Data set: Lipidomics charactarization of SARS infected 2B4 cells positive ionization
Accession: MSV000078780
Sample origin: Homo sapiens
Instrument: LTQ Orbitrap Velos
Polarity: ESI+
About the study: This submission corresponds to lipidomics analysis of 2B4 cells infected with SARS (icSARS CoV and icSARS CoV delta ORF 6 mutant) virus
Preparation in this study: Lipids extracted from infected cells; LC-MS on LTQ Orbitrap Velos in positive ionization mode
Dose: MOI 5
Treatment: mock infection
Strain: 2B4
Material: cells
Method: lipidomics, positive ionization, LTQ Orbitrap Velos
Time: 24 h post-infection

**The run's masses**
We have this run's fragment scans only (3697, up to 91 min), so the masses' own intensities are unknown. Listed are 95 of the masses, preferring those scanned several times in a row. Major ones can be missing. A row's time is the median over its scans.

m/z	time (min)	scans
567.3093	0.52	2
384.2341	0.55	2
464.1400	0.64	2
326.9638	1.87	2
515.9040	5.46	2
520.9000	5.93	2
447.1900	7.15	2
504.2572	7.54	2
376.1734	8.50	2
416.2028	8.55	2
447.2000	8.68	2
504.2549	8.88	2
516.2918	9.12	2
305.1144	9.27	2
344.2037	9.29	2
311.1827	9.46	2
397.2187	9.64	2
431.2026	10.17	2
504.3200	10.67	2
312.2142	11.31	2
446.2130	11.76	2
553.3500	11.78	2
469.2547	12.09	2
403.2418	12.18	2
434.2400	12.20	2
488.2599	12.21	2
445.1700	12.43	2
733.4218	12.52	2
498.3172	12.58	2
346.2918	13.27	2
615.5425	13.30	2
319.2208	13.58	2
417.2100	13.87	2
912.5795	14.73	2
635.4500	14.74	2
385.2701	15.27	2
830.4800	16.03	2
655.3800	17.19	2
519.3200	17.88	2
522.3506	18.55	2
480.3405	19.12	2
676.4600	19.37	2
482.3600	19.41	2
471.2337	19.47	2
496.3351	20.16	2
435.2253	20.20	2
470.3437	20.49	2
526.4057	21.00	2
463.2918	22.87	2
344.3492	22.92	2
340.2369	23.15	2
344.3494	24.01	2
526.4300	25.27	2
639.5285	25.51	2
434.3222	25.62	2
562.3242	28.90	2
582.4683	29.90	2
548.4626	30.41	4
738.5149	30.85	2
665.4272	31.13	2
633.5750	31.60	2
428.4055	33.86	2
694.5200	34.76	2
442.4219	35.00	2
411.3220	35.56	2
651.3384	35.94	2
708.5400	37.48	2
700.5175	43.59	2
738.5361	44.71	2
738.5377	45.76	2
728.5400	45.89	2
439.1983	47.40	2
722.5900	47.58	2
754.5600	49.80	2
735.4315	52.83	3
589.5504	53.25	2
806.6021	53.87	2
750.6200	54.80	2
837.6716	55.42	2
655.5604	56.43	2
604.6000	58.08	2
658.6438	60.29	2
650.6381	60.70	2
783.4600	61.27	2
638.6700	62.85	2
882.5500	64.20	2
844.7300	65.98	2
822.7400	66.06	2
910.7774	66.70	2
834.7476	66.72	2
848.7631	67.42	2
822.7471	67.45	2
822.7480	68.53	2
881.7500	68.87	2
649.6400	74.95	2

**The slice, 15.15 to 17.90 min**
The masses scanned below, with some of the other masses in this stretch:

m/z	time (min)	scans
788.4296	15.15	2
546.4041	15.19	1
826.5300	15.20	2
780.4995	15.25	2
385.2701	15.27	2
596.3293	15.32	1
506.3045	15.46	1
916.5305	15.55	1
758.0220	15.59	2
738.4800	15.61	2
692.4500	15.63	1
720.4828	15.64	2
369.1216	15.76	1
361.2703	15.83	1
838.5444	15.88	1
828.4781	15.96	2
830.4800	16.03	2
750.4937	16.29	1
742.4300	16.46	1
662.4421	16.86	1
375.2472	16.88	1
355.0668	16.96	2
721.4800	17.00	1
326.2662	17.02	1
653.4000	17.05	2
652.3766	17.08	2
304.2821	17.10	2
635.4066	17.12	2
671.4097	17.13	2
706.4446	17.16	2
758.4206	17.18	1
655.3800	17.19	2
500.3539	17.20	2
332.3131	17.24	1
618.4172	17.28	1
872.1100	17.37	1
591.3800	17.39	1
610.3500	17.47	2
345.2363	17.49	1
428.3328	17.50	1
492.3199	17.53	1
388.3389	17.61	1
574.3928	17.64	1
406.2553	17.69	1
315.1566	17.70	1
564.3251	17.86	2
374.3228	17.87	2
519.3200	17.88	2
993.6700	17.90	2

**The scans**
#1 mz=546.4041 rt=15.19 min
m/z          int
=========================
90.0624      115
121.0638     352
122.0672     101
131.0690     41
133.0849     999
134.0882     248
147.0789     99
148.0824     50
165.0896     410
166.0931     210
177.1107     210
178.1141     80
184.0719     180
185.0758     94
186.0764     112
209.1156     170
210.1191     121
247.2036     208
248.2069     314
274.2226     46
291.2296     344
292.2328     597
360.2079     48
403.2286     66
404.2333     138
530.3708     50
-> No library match. No formula scored well. Small ions: 133.0849 C6H13O3+, 121.0638 C8H9O+. Possible markers: 133.0849 (polyethylene glycol unit).

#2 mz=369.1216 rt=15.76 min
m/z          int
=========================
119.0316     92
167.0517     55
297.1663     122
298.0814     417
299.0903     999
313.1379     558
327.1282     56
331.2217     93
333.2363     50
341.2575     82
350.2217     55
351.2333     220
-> Ion formula C21H22O4P+; adduct and structure open. A better scan would help confirm this.

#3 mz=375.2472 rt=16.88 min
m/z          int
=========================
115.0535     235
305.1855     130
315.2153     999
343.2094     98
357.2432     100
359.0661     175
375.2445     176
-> Tentative composition C21H36NaO4+. This ion alone may not settle the call. Much of the strong signal is not assigned to this ion.

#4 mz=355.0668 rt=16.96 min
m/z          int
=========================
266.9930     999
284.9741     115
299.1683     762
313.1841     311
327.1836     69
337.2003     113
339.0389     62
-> Likely siloxane background ion. A better scan would help confirm this. (p = 0.93)

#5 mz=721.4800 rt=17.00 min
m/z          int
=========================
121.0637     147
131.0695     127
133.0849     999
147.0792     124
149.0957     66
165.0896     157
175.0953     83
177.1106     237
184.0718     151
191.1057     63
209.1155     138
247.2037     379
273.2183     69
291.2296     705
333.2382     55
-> C36H69N2O12+; most likely C36H65NO12 as [M+NH4]+. No structure assigned. (p = 0.76).
Peak assignments:
- 333.2382 C21H33O3+
- 291.2296 C19H31O2+
- 273.2183 C19H29O+
- 247.2037 C17H27O+
- 209.1155 C12H17O3+
- 191.1057 C12H15O2+
- 177.1106 C8H17O4+
- 175.0953 C8H15O4+
- 165.0896 C10H13O2+
- 149.0957 C10H13O+
- 147.0792 C10H11O+
- 133.0849 C6H13O3+
- 131.0695 C6H11O3+
- 121.0637 C8H9O+

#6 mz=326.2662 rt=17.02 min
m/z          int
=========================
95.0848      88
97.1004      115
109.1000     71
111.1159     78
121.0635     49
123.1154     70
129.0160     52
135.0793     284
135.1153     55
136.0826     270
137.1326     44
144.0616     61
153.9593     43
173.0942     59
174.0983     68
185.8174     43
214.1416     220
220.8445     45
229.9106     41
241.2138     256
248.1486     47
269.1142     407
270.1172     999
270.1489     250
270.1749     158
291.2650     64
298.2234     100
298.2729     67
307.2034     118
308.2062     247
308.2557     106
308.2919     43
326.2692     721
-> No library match. No formula scored well. Mass differences fit H2O to 308.2557. Small ions: 135.1153 C10H15+, 123.1154 C9H15+, 111.1159 C8H15+, 109.1000 C8H13+, 97.1004 C7H13+, 95.0848 C7H11+.

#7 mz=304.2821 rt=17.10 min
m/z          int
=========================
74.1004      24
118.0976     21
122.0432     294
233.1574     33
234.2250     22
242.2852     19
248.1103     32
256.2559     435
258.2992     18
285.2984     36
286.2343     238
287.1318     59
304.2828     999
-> Ion formula C17H38NO3+; adduct and structure open. A better scan would help confirm this.

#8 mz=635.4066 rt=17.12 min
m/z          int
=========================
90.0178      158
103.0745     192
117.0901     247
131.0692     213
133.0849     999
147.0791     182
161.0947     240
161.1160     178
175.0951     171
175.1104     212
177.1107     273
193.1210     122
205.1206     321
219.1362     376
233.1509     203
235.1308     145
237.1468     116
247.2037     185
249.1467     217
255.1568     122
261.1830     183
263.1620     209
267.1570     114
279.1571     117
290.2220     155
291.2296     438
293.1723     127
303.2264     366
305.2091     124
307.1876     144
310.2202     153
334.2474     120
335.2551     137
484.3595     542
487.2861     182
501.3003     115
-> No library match. Formula candidates: C31H59N2O11+ 0.34. Small ions: 161.1160 C8H17O3+, 133.0849 C6H13O3+, 131.0692 C6H11O3+, 117.0901 C6H13O2+, 103.0745 C5H11O2+. Possible markers: 133.0849 (polyethylene glycol unit).

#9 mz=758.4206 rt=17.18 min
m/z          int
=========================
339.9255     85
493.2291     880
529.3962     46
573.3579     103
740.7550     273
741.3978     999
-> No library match. No formula scored well.

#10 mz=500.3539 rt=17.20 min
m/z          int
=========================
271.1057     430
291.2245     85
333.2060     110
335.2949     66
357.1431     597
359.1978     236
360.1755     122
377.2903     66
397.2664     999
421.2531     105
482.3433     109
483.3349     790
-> Ion formula C27H50NO7+; adduct and structure open. A better scan would help confirm this. Much of the strong signal is not assigned to this ion.

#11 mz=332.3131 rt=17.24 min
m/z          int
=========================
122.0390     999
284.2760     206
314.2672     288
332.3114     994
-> Ion formula C19H42NO3+; adduct and structure open. A better scan would help confirm this. Much of the strong signal is not assigned to this ion.

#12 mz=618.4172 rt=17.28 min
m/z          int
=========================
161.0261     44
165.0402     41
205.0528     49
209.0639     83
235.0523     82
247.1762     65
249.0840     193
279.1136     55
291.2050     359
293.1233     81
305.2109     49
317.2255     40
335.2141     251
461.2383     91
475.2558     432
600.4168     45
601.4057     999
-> Ion formula C32H60NO10+; adduct and structure open. A better scan would help confirm this. Much of the strong signal is not assigned to this ion.

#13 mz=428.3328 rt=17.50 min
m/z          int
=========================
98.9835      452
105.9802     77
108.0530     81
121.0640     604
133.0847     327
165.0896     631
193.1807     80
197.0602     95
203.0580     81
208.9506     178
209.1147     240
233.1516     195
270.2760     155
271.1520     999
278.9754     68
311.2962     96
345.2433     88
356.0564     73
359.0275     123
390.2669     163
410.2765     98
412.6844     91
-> C24H46NO5+; most likely C24H42O5 as [M+NH4]+. No structure assigned. (p = 0.81).
Peak assignments:
- 271.1520 C14H23O5+
- 270.2760 C17H36NO+
- 233.1516 C15H21O2+
- 209.1147 C12H17O3+
- 165.0896 C10H13O2+
- 121.0640 C8H9O+

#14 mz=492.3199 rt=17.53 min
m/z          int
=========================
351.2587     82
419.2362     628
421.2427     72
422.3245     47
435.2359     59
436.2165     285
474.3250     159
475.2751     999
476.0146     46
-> Tentative composition C28H47NO4P+. A better scan would help confirm this. Much of the strong signal is not assigned to this ion.

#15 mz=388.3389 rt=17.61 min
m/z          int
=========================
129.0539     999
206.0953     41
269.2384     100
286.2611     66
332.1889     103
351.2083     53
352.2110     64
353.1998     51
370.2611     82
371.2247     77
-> Tentative composition C22H46NO4+. (p = 0.80). Likely class: Fatty Acyls.
Peak assignments:
- 129.0539 C6H9O3+
Possible structures for C22H42O4 [M+NH4]+ (probability):
- Dioctyl adipate, CCCCCCCCOC(=O)CCCCC(=O)OCCCCCCCC (0.13)
- Di(2-ethylhexyl) adipate, CCCCC(CC)COC(=O)CCCCC(=O)OCC(CC)CCCC (0.11)
- not listed (0.76)

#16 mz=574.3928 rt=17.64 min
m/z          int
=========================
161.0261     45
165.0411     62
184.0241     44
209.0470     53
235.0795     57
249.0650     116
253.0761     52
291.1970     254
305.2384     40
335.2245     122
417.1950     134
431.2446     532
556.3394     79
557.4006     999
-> Tentative composition C30H56NO9+. A better scan would help confirm this. Much of the strong signal is not assigned to this ion.

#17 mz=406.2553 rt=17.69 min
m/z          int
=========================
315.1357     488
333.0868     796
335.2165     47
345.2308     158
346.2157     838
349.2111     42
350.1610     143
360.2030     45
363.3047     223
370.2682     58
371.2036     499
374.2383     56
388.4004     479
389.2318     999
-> Tentative composition C23H36NO5+. A better scan would help confirm this. Much of the strong signal is not assigned to this ion.

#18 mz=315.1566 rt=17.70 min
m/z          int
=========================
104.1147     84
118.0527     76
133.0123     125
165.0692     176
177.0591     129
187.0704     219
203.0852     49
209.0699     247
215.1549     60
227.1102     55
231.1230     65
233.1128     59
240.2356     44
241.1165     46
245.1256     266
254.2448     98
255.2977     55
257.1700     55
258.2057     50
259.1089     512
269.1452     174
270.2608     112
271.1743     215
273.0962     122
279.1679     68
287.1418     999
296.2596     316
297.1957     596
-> Tentative composition C19H23O4+. A better scan would help confirm this.

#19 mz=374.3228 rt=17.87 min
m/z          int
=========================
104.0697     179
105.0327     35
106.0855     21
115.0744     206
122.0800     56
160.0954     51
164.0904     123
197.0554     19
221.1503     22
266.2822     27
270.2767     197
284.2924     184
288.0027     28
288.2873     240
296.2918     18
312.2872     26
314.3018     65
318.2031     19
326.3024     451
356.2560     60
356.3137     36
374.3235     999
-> Tentative composition C21H44NO4+. (p = 0.78).
Peak assignments:
- 374.3235 precursor
- 356.3137 C21H42NO3+ (loss of H2O)
- 326.3024 C20H40NO2+ (loss of CH4O2)
- 314.3018 C19H40NO2+ (loss of C2H4O2)
- 312.2872 C19H38NO2+ (loss of C2H6O2)
- 296.2918 C19H38NO+ (loss of C2H6O3)
- 288.2873 C17H38NO2+ (loss of C4H6O2)
- 284.2924 C18H38NO+ (loss of C3H6O3)
- 270.2767 C17H36NO+
- 266.2822 C18H36N+
- 164.0904 C6H14NO4+
- 160.0954 C7H14NO3+
- 122.0800 C4H12NO3+
- 115.0744 C6H11O2+
- 106.0855 C4H12NO2+
- 105.0327 C7H5O+
- 104.0697 C4H10NO2+

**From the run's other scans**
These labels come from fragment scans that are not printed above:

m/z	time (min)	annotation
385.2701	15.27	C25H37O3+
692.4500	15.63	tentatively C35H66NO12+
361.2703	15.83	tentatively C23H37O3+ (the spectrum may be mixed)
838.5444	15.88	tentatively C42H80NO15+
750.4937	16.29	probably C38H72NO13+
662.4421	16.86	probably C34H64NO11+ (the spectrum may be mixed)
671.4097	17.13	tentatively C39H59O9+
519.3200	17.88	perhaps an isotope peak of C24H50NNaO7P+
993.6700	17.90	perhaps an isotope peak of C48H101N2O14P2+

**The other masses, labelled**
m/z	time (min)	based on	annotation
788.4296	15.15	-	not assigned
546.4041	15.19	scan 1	not assigned
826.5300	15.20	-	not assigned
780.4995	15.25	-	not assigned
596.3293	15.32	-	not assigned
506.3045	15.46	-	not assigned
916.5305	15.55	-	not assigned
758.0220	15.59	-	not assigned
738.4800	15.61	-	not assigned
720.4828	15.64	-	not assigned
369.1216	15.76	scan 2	probably C21H22O4P+
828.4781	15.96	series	probably a PEG-type polymer or detergent, in a series 44.026 Da apart in neutral mass
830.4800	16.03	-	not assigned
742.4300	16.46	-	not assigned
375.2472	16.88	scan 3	tentatively C21H36NaO4+ (the spectrum may be mixed)
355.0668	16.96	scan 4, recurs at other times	probably a siloxane background ion (perhaps background, or a peak's tail)
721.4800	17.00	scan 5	probably C36H65NO12 [M+NH4]+
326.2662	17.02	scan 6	not assigned
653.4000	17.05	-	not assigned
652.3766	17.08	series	probably a PEG-type polymer or detergent, in a series 44.026 Da apart in neutral mass
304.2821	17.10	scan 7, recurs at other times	probably C17H38NO3+ (perhaps background, or a peak's tail)
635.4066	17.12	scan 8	not assigned
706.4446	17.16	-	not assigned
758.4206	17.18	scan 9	not assigned
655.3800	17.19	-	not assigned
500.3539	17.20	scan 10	probably C27H50NO7+ (the spectrum may be mixed)
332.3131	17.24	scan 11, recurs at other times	probably C19H42NO3+ (the spectrum may be mixed) (perhaps background, or a peak's tail)
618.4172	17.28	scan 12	probably C32H60NO10+ (the spectrum may be mixed)
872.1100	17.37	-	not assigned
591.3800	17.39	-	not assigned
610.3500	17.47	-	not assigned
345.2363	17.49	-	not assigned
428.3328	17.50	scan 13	probably C24H42O5 [M+NH4]+
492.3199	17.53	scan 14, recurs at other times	tentatively C28H47NO4P+ (the spectrum may be mixed) (perhaps background, or a peak's tail)
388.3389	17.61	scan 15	tentatively C22H46NO4+
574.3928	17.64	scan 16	tentatively C30H56NO9+ (the spectrum may be mixed)
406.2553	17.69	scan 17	tentatively C23H36NO5+ (the spectrum may be mixed)
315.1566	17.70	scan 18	tentatively C19H23O4+
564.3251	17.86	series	probably a PEG-type polymer or detergent, in a series 44.026 Da apart in neutral mass
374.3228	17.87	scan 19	tentatively C21H44NO4+